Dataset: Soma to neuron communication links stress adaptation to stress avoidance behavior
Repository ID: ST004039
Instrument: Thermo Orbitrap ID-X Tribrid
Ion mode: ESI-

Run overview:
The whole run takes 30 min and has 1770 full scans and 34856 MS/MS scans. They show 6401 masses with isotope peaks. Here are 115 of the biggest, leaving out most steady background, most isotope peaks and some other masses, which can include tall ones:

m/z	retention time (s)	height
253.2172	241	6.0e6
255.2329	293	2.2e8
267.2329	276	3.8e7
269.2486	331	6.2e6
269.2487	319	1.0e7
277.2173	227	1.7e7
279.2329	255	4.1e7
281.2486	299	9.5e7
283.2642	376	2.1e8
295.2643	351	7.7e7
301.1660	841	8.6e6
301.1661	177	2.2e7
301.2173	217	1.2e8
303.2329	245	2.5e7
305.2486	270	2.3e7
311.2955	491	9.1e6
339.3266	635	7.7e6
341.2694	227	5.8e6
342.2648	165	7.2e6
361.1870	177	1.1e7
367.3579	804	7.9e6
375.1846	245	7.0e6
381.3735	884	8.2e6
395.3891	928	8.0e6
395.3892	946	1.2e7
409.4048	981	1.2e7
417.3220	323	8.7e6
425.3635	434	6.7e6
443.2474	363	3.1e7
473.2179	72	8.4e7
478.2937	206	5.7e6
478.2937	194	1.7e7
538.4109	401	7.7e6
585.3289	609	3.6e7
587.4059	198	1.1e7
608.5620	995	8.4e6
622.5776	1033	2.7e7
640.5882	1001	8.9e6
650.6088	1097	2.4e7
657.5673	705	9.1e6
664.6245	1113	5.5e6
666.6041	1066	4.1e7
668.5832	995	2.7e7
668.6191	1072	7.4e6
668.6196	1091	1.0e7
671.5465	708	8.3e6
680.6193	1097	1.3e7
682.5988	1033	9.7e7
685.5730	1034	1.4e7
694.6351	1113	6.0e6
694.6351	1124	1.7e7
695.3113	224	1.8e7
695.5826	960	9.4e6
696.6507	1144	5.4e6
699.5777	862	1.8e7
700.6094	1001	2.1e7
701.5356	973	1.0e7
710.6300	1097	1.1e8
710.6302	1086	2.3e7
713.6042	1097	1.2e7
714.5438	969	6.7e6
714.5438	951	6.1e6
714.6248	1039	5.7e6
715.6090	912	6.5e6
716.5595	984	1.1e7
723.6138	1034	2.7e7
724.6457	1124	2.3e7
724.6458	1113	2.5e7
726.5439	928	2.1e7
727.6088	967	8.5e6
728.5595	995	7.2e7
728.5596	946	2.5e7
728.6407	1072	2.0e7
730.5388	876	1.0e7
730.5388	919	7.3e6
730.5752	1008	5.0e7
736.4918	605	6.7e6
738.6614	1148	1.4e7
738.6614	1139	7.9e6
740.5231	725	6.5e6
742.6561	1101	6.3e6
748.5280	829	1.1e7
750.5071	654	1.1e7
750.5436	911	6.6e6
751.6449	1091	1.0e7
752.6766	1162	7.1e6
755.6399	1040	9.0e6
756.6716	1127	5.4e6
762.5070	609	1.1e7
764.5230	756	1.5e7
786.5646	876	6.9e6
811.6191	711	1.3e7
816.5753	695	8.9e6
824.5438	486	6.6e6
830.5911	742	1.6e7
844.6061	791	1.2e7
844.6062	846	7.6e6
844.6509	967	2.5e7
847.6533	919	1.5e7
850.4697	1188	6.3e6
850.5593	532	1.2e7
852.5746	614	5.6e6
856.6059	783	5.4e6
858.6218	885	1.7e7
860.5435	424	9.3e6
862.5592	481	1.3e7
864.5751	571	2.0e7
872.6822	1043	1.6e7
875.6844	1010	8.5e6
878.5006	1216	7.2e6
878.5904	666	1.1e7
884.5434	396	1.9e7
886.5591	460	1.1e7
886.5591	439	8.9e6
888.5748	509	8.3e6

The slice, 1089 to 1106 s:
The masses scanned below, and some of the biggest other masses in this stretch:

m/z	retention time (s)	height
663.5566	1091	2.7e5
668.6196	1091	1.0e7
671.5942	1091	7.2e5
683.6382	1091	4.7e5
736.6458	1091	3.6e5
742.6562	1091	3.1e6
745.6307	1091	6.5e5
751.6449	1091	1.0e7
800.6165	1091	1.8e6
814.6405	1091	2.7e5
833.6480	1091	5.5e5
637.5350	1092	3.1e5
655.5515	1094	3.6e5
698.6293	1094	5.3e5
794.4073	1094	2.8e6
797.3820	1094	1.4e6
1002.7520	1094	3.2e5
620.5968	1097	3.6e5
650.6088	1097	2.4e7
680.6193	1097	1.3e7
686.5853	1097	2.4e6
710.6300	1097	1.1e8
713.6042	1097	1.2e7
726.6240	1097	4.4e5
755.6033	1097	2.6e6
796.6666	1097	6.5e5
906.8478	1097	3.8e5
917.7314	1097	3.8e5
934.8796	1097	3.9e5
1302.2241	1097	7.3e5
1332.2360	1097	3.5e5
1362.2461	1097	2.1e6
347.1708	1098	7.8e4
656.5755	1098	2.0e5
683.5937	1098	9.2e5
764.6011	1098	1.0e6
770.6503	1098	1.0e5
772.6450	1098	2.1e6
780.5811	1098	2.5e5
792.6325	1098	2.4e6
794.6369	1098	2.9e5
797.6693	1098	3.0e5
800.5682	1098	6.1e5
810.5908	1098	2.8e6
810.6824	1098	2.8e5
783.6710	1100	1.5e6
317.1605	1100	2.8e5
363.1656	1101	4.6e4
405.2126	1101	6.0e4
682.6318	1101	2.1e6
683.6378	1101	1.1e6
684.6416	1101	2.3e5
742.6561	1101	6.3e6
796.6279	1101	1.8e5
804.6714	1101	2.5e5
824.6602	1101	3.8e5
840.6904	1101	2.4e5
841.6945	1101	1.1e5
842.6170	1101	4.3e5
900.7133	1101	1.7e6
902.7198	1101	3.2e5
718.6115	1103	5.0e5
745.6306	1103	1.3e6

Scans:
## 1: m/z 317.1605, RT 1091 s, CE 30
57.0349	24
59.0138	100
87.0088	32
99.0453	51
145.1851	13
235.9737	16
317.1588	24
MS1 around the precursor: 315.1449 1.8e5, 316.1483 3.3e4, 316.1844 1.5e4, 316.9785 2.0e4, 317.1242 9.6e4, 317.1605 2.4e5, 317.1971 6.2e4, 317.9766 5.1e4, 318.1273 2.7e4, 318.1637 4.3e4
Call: Composition C15H25O7-; not identified further. (p = 0.92).
Annotated peaks:
  m/z 57.0349 C3H5O-
  m/z 59.0138 C2H3O2-
  m/z 87.0088 C3H3O3-
  m/z 99.0453 C5H7O2-
  m/z 317.1588 C15H25O7- (precursor)

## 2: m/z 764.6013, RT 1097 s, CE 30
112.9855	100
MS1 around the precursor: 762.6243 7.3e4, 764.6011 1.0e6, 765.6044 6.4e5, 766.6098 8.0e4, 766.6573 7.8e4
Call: Tentative composition C43H83NNaO8-. Another ion of the same compound would help confirm this. (p = 0.73).
Annotated peaks:
  m/z 112.9855 C2H2NaO4-

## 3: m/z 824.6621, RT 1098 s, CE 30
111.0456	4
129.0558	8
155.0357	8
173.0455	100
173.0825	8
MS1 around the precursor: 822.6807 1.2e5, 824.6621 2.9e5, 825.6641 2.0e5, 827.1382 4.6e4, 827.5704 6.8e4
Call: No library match. Formula: undetermined.

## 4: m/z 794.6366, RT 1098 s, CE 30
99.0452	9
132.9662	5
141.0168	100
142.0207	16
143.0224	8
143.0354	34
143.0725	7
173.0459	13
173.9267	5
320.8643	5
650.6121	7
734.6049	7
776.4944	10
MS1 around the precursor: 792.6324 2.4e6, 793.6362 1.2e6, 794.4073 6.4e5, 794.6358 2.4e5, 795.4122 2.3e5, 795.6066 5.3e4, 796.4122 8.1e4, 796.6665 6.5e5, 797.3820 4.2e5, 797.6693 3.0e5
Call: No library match. Formula: undetermined. The spectrum may be mixed.

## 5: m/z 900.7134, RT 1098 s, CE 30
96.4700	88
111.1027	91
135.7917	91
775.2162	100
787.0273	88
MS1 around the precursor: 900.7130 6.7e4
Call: Tentative composition C51H98NO11-. A better scan would help confirm this. Much of the strong signal is not assigned to this ion.

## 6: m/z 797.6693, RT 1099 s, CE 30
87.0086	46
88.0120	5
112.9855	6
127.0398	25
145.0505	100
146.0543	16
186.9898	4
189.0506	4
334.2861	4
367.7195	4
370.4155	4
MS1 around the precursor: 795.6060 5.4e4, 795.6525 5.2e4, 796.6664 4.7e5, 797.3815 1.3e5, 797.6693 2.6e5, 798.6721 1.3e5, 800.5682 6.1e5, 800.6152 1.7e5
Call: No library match. Formula: undetermined.

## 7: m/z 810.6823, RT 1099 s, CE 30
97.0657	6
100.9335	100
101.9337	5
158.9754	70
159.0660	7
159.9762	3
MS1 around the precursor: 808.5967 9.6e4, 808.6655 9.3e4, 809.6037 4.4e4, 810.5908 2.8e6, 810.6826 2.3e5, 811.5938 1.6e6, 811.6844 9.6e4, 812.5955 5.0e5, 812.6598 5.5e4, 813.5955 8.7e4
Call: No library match. Formula: undetermined. The spectrum may be mixed.

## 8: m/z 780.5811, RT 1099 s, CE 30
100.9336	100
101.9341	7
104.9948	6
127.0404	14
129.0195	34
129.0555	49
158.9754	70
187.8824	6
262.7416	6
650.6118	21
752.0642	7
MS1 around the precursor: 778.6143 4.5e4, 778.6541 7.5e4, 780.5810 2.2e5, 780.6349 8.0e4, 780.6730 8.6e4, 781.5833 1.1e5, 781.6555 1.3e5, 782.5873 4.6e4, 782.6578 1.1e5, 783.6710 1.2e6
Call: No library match. Formula: undetermined.

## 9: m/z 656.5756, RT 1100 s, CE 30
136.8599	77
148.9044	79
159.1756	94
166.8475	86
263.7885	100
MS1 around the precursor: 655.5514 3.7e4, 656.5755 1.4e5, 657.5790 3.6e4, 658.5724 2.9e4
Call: Reads as inorganic or metal-containing ion. (p = 0.65)

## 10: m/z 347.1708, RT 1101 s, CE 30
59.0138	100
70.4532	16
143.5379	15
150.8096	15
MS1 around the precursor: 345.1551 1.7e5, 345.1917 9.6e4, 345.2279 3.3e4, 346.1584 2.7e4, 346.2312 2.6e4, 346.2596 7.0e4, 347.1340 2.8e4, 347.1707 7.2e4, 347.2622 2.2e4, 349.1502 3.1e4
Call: Composition C16H27O8-; not identified further. A better scan would help confirm this. (p = 0.97).
Annotated peaks:
  m/z 59.0138 C2H3O2-

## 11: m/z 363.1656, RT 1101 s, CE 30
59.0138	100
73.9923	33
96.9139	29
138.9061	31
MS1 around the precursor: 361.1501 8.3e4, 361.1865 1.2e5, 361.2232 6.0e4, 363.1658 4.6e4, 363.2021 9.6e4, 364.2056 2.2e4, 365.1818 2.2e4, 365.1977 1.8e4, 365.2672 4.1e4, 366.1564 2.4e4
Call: Composition C16H27O9-; not identified further. Another ion of the same compound would help confirm this. (p = 0.90).
Annotated peaks:
  m/z 59.0138 C2H3O2-

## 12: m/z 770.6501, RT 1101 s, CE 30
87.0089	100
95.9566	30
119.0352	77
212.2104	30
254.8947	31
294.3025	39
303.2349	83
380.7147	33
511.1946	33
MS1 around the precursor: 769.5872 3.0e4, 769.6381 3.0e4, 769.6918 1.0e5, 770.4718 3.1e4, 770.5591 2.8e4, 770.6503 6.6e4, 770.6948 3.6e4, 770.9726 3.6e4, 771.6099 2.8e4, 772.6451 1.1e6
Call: Tentative composition C45H88NO8-. Another ion of the same compound would help confirm this. The spectrum may be mixed.

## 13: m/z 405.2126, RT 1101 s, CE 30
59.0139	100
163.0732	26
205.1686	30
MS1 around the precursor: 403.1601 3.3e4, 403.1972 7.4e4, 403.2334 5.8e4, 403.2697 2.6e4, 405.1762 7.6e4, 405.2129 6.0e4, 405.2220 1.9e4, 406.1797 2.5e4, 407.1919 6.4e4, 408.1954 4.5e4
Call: Tentative composition C19H33O9-. (p = 0.64) The spectrum may be mixed.
Annotated peaks:
  m/z 59.0139 C2H3O2-

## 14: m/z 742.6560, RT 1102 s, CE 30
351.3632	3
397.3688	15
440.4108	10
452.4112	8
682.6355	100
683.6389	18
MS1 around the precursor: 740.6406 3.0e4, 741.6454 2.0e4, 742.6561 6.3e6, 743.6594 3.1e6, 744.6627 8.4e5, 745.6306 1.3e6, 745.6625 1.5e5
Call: Lipid Cer 42:0;O4 (C42H85NO5, [M+CH3COO]-); chains and positions are not fixed. (p = 0.99).
Annotated peaks:
  m/z 397.3688 C25H49O3-
  m/z 440.4108 C27H54NO3-
  m/z 452.4112 C28H54NO3-
  m/z 682.6355 C42H84NO5- loss of C2H4O2

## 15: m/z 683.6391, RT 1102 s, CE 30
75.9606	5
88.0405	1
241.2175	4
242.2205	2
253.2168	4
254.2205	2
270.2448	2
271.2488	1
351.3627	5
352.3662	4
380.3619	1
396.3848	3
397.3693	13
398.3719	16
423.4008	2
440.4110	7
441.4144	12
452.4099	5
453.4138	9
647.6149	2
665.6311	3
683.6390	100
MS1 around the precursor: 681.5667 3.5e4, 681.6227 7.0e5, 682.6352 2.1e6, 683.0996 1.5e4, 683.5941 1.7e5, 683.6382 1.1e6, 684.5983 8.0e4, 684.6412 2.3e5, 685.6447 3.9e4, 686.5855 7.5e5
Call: Tentative composition C42H84NO5-. What was isolated is the M+1 isotope of that ion.

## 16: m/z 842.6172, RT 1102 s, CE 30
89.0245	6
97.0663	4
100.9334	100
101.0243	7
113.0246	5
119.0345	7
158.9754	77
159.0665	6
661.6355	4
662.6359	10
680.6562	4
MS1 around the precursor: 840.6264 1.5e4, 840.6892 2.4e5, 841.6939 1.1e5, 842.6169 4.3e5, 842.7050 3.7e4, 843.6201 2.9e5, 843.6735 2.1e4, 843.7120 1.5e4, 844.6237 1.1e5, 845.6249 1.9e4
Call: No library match. Formula: undetermined.

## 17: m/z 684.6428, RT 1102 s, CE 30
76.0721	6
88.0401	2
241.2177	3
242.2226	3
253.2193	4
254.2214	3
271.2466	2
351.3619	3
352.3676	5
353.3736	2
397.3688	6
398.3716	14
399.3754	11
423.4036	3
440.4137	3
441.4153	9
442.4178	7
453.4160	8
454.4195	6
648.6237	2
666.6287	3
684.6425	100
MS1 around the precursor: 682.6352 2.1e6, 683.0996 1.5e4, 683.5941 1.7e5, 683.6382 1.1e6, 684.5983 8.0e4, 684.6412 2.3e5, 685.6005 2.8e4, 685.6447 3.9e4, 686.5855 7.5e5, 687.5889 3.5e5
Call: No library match. Formula: undetermined. Neutral losses: 2 H2O to 648.6237.

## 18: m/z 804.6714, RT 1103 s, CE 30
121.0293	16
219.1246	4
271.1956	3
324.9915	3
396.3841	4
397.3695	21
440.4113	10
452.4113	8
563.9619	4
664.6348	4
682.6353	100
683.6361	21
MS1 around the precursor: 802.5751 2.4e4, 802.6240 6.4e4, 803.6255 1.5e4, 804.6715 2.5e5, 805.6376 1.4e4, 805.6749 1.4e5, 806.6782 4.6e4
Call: Tentative composition C49H90NO7-. (p = 0.81).
Annotated peaks:
  m/z 121.0293 C7H5O2-
  m/z 397.3695 C25H49O3-
  m/z 440.4113 C27H54NO3-
  m/z 452.4113 C28H54NO3-
  m/z 682.6353 C42H84NO5- loss of C7H6O2

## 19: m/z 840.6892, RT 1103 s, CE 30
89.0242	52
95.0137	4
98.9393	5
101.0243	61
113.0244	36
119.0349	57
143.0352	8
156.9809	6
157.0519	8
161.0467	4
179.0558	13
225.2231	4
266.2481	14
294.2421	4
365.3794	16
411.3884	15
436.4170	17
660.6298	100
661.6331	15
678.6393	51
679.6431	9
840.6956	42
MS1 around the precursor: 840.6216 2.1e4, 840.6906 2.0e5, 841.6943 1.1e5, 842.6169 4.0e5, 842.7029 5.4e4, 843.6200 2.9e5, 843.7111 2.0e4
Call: Ion C49H94NO9-, likely [M-H]- of C49H95NO9; structure open. (p = 0.96).
Annotated peaks:
  m/z 89.0242 C3H5O3-
  m/z 101.0243 C4H5O3-
  m/z 113.0244 C5H5O3-
  m/z 119.0349 C4H7O4-
  m/z 143.0352 C6H7O4-
  m/z 179.0558 C6H11O6-
  m/z 225.2231 C15H29O-
  m/z 266.2481 C17H32NO-
  m/z 365.3794 C25H49O-
  m/z 436.4170 C28H54NO2-
  m/z 660.6298 C43H82NO3- loss of C6H12O6
  m/z 678.6393 C43H84NO4- loss of C6H10O5
  m/z 840.6956 C49H94NO9- (precursor)

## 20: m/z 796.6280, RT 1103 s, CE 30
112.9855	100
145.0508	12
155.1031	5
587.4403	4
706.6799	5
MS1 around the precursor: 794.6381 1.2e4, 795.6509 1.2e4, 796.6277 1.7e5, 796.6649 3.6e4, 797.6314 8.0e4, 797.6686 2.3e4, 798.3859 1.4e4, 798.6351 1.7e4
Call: Elutes with scan 14, and together they fit one molecule, C42H85NO5, as [M+CH3COO]- there and [M+CF3COO]- here. Tentatively the lipid Cer 42:0;O4 (C42H85NO5, [M+CF3COO]-). Another ion of the same compound would help confirm this. (p = 0.62).
Annotated peaks:
  m/z 112.9855 C2F3O2-
  m/z 145.0508 C6H9O4-

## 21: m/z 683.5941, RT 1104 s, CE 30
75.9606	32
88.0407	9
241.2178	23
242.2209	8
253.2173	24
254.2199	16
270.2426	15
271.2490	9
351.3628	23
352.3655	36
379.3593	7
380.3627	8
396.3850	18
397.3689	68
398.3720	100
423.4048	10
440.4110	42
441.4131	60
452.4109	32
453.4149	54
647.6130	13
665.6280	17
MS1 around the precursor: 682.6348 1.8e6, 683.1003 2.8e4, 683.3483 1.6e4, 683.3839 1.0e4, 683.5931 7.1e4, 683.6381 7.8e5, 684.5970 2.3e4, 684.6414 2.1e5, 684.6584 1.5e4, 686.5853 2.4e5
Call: Reads as inorganic or metal-containing ion. A better scan would help confirm this. (p = 0.78) The spectrum may be mixed.

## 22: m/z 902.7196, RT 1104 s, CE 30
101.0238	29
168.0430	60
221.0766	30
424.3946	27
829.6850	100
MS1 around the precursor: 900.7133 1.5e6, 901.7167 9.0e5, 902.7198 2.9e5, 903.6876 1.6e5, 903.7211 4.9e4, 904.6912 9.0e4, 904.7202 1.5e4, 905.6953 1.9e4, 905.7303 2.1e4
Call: Tentative composition C51H98NO11-. What was isolated is the M+2 isotope of that ion.

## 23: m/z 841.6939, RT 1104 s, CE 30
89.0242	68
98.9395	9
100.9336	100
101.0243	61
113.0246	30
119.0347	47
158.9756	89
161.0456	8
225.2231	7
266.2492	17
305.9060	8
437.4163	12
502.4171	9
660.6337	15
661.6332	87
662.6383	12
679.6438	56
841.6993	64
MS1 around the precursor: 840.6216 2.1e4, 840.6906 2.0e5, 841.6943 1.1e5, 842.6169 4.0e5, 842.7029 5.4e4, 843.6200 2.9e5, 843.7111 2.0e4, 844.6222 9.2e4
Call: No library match. Formula: undetermined.

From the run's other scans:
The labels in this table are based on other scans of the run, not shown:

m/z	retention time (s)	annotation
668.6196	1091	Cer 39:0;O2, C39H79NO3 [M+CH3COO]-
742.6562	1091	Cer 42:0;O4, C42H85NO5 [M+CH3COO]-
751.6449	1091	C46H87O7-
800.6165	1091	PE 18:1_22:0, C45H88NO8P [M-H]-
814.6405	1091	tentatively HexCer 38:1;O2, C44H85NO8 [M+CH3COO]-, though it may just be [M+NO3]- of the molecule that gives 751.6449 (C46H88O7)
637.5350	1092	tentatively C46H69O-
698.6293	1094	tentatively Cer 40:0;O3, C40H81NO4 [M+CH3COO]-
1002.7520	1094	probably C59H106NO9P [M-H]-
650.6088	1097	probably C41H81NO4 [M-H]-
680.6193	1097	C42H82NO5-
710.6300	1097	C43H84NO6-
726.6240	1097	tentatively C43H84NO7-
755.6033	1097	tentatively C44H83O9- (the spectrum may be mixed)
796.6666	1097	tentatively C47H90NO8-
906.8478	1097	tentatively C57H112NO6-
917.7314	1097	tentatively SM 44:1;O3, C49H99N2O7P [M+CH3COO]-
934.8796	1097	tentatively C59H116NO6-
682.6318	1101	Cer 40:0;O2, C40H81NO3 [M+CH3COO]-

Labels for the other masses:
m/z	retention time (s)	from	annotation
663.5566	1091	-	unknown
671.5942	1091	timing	probably [M+NO3]- of the molecule that gives 668.6196 (Cer 39:0;O2)
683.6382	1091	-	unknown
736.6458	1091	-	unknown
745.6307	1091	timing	probably [M+NO3]- of the molecule that gives 742.6562 (Cer 42:0;O4)
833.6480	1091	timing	probably [M-H+CH3COONa]- of the molecule that gives 751.6449 (C46H88O7)
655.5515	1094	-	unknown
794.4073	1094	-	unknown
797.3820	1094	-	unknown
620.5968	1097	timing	probably [M-H]- of the molecule that gives 680.6193 (C40H79NO3)
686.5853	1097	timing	probably [M+Cl]- of the molecule that gives 650.6088 (C41H81NO4)
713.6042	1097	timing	probably [M+NO3]- of the molecule that gives 650.6088 (C41H81NO4)
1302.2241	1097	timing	probably [2M-H]- of the molecule that gives 650.6088 (C41H81NO4)
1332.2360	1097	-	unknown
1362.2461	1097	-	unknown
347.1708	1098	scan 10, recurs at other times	probably C16H27O8- (perhaps background, or a peak's tail)
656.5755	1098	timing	probably [M+Cl]- of the molecule that gives 680.6193 (C40H79NO3)
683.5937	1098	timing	probably [M+NO3]- of the molecule that gives 680.6193 (C40H79NO3)
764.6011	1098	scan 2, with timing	tentatively C43H83NNaO8-, though it may just be [M+CF3COO]- of the molecule that gives 650.6088 (C41H81NO4)
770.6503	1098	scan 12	tentatively C45H88NO8- (the spectrum may be mixed)
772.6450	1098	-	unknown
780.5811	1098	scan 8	unknown
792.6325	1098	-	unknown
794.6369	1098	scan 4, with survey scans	probably an isotope peak of 792.6325
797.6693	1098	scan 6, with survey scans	probably an isotope peak of 796.6666
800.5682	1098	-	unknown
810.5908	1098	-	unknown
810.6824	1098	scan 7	unknown
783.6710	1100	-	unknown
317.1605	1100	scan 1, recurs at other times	C15H25O7- (perhaps background, or a peak's tail)
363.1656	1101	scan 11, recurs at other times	probably C16H27O9- (perhaps background, or a peak's tail)
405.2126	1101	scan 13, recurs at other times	tentatively C19H33O9- (the spectrum may be mixed) (perhaps background, or a peak's tail)
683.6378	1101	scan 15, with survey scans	probably an isotope peak of 682.6318
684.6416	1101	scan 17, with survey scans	probably an isotope peak of 682.6318
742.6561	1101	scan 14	Cer 42:0;O4, C42H85NO5 [M+CH3COO]-
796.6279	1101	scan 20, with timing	probably [M+CF3COO]- of the molecule that gives 742.6561 (Cer 42:0;O4)
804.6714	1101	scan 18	tentatively C49H90NO7-
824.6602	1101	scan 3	unknown
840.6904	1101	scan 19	probably C49H95NO9 [M-H]-
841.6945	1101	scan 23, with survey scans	probably an isotope peak of 840.6904
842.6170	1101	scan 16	unknown
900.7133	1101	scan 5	tentatively C51H98NO11- (the spectrum may be mixed)
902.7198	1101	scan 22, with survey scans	probably an isotope peak of 900.7133
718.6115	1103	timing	probably [M+Cl]- of the molecule that gives 742.6561 (Cer 42:0;O4)
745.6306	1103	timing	probably [M+NO3]- of the molecule that gives 742.6561 (Cer 42:0;O4)

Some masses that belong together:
- At 1091 s, 2 masses probably come from one molecule, Cer 39:0;O2 (C39H79NO3): 668.6196 [M+CH3COO]- and 671.5942 [M+NO3]-.
- At 1091 s, 2 masses probably come from one molecule, Cer 42:0;O4 (C42H85NO5): 742.6562 [M+CH3COO]- and 745.6307 [M+NO3]-.
- At 1091 s, 2 masses probably come from one molecule, C46H88O7: 751.6449 [M-H]- and 833.6480 [M-H+CH3COONa]-.
- At 1097 s, 4 masses probably come from one molecule, C41H81NO4: 650.6088 [M-H]-, 686.5853 [M+Cl]-, 713.6042 [M+NO3]- and 1302.2241 [2M-H]-.
- At 1097 s, 4 masses probably come from one molecule, C40H79NO3: 680.6193 [M+CH3COO]-, 620.5968 [M-H]-, 656.5755 [M+Cl]- and 683.5937 [M+NO3]-.
- At 1101 s, 4 masses probably come from one molecule, Cer 42:0;O4 (C42H85NO5): 742.6561 [M+CH3COO]-, 718.6115 [M+Cl]-, 745.6306 [M+NO3]- and 796.6279 [M+CF3COO]-.